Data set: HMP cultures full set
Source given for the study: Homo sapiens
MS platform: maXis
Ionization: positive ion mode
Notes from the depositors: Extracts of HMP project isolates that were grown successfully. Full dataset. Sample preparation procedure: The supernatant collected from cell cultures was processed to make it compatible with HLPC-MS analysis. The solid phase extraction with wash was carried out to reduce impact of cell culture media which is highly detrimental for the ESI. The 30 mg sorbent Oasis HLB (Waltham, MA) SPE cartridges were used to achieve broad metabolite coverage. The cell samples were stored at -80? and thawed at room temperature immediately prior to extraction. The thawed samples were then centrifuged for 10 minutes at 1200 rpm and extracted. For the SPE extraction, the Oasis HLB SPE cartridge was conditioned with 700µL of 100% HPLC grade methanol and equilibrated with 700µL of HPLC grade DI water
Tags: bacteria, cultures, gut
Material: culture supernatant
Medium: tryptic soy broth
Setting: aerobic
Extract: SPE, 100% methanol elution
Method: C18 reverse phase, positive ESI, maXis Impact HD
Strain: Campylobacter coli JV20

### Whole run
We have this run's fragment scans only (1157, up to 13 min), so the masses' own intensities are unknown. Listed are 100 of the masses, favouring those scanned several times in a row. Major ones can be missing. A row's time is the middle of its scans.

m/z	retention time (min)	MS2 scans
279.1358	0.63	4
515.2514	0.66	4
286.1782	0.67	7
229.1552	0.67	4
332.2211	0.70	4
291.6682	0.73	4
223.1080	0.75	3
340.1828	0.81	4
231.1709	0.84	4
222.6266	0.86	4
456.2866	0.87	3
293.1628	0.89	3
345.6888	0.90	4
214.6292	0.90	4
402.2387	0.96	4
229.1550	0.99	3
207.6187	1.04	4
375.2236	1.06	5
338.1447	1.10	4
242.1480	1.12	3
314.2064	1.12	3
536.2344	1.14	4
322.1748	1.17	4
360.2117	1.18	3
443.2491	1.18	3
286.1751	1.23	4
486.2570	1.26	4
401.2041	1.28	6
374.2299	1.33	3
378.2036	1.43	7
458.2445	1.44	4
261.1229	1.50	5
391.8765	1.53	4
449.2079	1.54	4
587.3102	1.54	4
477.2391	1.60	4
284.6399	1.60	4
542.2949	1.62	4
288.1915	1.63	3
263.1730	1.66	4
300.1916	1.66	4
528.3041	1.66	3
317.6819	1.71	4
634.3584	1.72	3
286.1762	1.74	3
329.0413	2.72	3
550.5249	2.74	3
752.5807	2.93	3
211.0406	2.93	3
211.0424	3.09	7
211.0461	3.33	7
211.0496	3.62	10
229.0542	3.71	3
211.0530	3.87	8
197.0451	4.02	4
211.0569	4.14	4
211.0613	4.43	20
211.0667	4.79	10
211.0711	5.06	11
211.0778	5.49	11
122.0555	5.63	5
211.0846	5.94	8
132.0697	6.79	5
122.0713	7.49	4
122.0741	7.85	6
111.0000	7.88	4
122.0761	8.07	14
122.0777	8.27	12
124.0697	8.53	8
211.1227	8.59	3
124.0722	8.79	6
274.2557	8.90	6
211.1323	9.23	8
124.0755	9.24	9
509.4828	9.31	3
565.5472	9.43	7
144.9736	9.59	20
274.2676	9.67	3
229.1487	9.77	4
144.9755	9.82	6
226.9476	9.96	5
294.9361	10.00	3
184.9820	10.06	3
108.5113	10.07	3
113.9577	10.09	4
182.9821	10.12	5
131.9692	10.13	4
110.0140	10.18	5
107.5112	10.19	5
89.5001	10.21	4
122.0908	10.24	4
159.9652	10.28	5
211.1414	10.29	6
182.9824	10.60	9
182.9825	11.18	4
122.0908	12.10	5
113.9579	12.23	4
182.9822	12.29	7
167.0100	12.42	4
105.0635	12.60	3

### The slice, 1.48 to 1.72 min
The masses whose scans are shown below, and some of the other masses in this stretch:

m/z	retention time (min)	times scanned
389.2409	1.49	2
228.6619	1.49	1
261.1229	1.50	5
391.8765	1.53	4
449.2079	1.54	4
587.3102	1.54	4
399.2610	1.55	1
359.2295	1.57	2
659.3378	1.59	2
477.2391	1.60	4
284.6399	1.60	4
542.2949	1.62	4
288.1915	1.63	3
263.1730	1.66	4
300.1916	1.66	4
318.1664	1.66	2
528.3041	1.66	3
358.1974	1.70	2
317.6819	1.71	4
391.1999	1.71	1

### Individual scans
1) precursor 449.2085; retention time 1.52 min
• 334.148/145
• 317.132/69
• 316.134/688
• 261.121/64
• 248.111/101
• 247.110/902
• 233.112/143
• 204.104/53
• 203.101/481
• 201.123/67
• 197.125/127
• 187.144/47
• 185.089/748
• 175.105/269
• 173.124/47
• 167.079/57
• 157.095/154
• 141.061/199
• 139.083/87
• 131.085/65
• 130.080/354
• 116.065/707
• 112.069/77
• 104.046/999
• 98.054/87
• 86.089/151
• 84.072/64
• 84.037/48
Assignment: Fragments: 247.110 C10H19N2O3S+, 203.101 C8H15N2O4+. Tentatively CSCCC(NC(=O)C(NC(=O)C(N)C(C)O)C(C)O)C(=O)N1CCCC1C(=O)O or a related isomer (C18H32N4O7S, [M+H]+). Likely class: Carboxylic acids and derivatives.

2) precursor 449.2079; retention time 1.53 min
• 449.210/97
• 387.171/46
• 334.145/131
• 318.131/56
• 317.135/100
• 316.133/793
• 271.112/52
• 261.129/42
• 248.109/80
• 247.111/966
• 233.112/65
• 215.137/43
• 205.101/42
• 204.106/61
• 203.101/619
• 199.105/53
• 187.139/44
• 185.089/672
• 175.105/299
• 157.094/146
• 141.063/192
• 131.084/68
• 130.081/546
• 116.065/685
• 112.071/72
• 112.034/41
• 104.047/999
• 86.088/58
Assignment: Peaks explained: 247.111 C10H19N2O3S+, 233.112 C9H17N2O5+, 203.101 C8H15N2O4+. Tentatively CSCCC(NC(=O)C(NC(=O)C(N)C(C)O)C(C)O)C(=O)N1CCCC1C(=O)O or a related isomer (C18H32N4O7S, [M+H]+).

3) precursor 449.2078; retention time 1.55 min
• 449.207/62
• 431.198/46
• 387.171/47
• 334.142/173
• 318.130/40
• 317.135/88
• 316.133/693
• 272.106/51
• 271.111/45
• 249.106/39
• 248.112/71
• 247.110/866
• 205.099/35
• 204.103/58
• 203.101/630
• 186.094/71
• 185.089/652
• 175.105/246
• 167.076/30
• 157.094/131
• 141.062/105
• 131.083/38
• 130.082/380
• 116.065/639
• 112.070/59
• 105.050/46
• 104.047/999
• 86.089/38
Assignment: Assigned ions: 316.133 C13H22N3O4S+, 247.110 C10H19N2O3S+, 203.101 C8H15N2O4+. Tentatively CSCCC(NC(=O)C(NC(=O)C(N)C(C)O)C(C)O)C(=O)N1CCCC1C(=O)O or a related isomer (C18H32N4O7S, [M+H]+).

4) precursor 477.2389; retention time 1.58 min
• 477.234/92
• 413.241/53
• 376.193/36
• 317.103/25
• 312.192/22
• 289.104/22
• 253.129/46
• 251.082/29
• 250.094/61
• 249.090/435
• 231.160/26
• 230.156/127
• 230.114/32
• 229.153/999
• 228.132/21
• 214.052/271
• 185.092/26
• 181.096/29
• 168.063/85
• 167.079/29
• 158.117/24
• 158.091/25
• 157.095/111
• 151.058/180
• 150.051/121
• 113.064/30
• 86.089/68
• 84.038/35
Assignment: Likely formula C20H36N4O7S ([M+H]+, ion C20H37N4O7S+).
Ranked candidates for C20H36N4O7S [M+H]+: 0.08 CCC(C)C(NC(=O)C1CCCN1C(=O)C(CCS(C)=O)NC(=O)C(N)C(C)O)C(=O)O (in silico); 0.03 CC(C)CC(NC(=O)C1CCCN1C(=O)C(CCS(C)=O)NC(=O)C(N)C(C)O)C(=O)O (in silico); 0.89 other

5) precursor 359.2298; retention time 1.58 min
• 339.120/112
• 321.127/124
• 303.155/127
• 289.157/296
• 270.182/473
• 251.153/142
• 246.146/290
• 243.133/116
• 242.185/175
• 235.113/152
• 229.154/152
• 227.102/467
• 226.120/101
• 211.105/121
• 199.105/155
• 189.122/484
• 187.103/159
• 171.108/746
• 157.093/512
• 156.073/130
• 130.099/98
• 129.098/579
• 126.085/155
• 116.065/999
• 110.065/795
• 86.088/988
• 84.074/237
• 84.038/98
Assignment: Tentative composition C16H31N4O5+. This spectrum alone may not be enough to confirm it.

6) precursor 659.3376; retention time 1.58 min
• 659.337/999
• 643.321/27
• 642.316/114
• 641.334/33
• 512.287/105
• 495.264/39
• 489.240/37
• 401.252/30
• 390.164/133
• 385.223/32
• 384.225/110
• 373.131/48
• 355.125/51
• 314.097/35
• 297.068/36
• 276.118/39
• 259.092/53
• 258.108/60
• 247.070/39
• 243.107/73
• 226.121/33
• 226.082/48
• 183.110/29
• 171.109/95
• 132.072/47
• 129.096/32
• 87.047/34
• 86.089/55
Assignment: Peaks explained: 373.131 C9H21N6O10+, 226.121 C15H16NO+. Likely formula C27H46N8O11 ([M+H]+, ion C27H47N8O11+). Likely class: Polypeptides.

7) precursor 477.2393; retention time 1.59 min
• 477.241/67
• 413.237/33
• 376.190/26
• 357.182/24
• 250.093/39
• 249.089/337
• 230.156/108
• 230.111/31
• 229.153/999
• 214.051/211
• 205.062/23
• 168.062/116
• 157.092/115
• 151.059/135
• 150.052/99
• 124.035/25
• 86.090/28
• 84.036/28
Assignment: Likely formula C20H36N4O7S ([M+H]+, ion C20H37N4O7S+).
Ranked candidates for C20H36N4O7S [M+H]+: 0.08 CCC(C)C(NC(=O)C1CCCN1C(=O)C(CCS(C)=O)NC(=O)C(N)C(C)O)C(=O)O (in silico); 0.03 CC(C)CC(NC(=O)C1CCCN1C(=O)C(CCS(C)=O)NC(=O)C(N)C(C)O)C(=O)O (in silico); 0.89 other

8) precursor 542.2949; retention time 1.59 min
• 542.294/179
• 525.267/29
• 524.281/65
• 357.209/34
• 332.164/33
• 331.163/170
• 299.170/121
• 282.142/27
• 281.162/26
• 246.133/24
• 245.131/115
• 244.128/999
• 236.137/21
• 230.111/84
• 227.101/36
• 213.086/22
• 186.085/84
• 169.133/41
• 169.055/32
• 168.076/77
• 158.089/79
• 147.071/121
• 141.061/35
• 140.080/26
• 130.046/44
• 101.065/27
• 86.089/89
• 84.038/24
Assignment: Likely formula C23H39N7O8 ([M+H]+, ion C23H40N7O8+).

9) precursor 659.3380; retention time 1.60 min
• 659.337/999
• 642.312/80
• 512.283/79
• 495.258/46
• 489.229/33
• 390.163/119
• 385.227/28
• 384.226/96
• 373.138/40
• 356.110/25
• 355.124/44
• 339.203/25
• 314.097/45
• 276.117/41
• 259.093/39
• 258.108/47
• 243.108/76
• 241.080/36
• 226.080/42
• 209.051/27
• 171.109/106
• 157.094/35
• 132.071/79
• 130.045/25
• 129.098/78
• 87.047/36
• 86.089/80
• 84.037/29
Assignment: Likely formula C27H46N8O11 ([M+H]+, ion C27H47N8O11+).

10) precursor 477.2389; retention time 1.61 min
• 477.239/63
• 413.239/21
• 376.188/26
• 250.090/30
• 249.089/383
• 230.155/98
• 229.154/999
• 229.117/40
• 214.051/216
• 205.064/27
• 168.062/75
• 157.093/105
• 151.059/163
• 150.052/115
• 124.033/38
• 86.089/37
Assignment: Fragment formulas: 229.154 C11H21N2O3+, 151.059 C5H11O5+. Composition C20H37N4O7S+; not identified further.

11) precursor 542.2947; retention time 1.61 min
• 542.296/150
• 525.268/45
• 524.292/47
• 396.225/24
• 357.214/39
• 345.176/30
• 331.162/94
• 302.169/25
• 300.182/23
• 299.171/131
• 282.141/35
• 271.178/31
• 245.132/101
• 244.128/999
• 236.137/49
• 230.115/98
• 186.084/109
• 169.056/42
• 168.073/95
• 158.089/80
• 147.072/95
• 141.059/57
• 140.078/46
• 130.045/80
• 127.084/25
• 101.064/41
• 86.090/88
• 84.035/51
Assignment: Likely formula C23H39N7O8 ([M+H]+, ion C23H40N7O8+).

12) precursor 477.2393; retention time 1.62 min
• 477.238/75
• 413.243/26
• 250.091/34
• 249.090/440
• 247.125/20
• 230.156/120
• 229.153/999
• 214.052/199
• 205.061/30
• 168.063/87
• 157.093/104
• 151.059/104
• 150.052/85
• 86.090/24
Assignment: Assigned ions: 229.153 C11H21N2O3+, 214.052 C9H12NO3S+, 151.059 C5H11O5+. Composition C20H37N4O7S+; not identified further.

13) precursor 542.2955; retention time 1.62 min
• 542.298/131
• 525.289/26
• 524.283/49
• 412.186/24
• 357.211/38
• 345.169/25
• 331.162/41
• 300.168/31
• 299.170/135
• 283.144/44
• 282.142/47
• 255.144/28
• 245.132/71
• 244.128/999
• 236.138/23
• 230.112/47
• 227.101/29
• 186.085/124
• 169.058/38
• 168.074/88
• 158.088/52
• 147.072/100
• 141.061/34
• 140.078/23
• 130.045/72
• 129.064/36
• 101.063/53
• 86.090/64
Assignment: Peaks explained: 524.283 C23H38N7O7+, 283.144 C17H19N2O2+. Likely formula C23H39N7O8 ([M+H]+, ion C23H40N7O8+).
Ranked candidates for C23H39N7O8 [M+H]+: 0.10 CC(C)CC(NC(=O)CNC(=O)C(N)CCC(N)=O)C(=O)N1CCCC1C(=O)NC(CCC(N)=O)C(=O)O (in silico); 0.03 CCC(C)C(NC(=O)CNC(=O)C(N)CCC(N)=O)C(=O)N1CCCC1C(=O)NC(CCC(N)=O)C(=O)O (in silico); 0.87 other

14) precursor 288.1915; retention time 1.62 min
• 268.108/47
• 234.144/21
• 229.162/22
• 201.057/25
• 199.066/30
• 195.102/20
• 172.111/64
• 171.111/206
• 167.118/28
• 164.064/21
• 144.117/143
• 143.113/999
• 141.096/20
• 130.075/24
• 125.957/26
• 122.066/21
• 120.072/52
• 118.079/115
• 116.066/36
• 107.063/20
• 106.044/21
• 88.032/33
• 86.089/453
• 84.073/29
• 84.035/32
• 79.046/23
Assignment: Likely formula C13H25N3O4 ([M+H]+, ion C13H26N3O4+). Much of the strong signal is not assigned to this ion.

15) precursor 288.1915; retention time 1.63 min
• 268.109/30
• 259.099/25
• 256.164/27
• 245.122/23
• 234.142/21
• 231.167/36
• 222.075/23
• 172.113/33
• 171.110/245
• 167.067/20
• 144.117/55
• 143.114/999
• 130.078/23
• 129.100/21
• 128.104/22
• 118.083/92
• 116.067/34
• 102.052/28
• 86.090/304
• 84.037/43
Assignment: Likely formula C13H25N3O4 ([M+H]+, ion C13H26N3O4+). Much of the strong signal is not assigned to this ion.

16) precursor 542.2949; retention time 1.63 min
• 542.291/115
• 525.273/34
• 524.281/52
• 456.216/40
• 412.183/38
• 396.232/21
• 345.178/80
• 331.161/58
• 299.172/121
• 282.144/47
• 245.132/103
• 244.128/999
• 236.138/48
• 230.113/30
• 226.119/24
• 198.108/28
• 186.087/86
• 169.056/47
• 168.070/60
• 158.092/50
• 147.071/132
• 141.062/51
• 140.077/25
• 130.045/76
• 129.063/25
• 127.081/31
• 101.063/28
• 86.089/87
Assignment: Likely formula C23H39N7O8 ([M+H]+, ion C23H40N7O8+).

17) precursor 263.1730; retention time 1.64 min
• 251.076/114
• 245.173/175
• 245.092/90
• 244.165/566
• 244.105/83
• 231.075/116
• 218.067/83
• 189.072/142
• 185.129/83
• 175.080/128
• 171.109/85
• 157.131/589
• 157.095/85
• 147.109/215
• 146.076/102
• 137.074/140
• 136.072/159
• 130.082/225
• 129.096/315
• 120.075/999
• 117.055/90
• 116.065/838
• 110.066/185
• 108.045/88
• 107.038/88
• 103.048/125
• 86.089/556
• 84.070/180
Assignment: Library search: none. Formula: undetermined.

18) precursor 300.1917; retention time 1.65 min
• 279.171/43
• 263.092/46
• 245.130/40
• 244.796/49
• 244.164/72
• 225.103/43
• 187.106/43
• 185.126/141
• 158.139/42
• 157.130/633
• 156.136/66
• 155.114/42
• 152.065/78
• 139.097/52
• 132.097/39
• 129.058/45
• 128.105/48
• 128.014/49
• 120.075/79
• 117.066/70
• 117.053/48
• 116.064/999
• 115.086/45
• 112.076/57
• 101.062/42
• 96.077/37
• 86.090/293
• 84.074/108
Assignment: Tentative composition C14H26N3O4+. This scan alone may not settle the call. Much of the strong signal is not assigned to this ion.

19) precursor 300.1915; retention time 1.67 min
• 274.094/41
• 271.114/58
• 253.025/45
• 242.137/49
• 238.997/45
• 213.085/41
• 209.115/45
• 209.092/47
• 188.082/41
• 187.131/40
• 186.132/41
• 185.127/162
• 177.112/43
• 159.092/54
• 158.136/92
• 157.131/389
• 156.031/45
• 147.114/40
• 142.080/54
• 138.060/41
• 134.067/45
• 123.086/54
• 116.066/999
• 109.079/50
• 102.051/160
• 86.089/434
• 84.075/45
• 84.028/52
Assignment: Assigned product ions: 242.137 C12H20NO4+, 213.085 C9H13N2O4+, 185.127 C9H17N2O2+, 159.092 C10H11N2+. Likely formula C14H25N3O4 ([M+H]+, ion C14H26N3O4+). Much of the strong signal is not assigned to this ion.

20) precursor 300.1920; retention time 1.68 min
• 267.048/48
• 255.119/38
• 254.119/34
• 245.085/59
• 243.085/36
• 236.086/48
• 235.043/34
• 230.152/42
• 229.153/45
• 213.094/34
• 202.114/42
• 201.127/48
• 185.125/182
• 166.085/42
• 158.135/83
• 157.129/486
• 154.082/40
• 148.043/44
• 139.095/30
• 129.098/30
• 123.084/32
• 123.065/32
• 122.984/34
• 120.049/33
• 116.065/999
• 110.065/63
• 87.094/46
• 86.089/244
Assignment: Tentative composition C14H26N3O4+. This scan alone may not settle the call. Much of the strong signal is not assigned to this ion.

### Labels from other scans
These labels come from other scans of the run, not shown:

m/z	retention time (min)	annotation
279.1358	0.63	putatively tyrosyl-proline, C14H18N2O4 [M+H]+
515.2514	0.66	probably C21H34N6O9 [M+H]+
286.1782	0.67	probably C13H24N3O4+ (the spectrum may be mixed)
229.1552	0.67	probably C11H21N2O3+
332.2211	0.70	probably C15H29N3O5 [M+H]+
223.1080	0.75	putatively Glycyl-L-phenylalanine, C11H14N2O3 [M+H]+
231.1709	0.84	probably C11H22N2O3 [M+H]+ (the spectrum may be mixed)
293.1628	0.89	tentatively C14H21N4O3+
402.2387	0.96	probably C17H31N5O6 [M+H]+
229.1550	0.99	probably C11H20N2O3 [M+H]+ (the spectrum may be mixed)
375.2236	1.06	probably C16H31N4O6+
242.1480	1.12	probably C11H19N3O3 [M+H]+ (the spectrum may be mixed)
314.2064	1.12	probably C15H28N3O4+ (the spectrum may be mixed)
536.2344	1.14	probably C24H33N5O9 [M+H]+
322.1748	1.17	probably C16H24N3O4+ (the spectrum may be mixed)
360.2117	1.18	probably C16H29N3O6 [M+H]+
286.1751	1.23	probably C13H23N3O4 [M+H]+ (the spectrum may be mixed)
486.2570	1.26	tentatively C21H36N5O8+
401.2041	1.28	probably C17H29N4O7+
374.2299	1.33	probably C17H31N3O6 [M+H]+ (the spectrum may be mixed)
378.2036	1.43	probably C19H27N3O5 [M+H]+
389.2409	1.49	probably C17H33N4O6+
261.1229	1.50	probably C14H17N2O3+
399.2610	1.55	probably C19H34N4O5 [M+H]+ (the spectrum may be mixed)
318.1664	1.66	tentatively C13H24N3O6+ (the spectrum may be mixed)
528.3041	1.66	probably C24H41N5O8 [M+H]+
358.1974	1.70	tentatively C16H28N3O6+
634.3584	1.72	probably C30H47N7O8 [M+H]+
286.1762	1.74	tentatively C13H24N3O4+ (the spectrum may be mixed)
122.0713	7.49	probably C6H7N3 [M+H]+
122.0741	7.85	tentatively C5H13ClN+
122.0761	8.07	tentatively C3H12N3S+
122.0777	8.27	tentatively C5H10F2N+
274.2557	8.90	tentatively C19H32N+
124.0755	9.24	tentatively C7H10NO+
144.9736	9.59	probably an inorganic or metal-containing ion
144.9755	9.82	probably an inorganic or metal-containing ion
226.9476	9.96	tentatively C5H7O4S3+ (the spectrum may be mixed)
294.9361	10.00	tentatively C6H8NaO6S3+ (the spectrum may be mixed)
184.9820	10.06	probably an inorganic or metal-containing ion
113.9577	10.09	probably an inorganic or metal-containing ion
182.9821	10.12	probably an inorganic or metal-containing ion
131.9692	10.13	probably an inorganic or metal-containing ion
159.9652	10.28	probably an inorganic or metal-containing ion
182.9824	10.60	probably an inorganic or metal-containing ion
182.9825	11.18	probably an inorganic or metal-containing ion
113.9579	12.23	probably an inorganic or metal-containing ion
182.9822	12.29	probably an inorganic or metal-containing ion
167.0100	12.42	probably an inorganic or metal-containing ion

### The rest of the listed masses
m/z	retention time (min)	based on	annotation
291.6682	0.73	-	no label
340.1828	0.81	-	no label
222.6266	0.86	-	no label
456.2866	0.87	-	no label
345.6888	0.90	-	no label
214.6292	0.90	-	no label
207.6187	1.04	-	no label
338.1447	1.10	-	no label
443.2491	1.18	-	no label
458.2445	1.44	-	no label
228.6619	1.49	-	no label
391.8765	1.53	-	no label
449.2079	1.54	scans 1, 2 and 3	tentatively CSCCC(NC(=O)C(NC(=O)C(N)C(C)O)C(C)O)C(=O)N1CCCC1C(=O)O or an isomer, C18H32N4O7S [M+H]+
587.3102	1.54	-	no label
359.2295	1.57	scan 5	tentatively C16H31N4O5+
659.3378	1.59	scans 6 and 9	probably C27H46N8O11 [M+H]+
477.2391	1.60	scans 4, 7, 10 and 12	probably C20H36N4O7S [M+H]+
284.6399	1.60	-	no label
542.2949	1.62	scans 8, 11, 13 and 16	probably C23H39N7O8 [M+H]+
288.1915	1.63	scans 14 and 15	probably C13H25N3O4 [M+H]+ (the spectrum may be mixed)
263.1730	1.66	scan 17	no label
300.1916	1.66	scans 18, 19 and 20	probably C14H25N3O4 [M+H]+ (the spectrum may be mixed)
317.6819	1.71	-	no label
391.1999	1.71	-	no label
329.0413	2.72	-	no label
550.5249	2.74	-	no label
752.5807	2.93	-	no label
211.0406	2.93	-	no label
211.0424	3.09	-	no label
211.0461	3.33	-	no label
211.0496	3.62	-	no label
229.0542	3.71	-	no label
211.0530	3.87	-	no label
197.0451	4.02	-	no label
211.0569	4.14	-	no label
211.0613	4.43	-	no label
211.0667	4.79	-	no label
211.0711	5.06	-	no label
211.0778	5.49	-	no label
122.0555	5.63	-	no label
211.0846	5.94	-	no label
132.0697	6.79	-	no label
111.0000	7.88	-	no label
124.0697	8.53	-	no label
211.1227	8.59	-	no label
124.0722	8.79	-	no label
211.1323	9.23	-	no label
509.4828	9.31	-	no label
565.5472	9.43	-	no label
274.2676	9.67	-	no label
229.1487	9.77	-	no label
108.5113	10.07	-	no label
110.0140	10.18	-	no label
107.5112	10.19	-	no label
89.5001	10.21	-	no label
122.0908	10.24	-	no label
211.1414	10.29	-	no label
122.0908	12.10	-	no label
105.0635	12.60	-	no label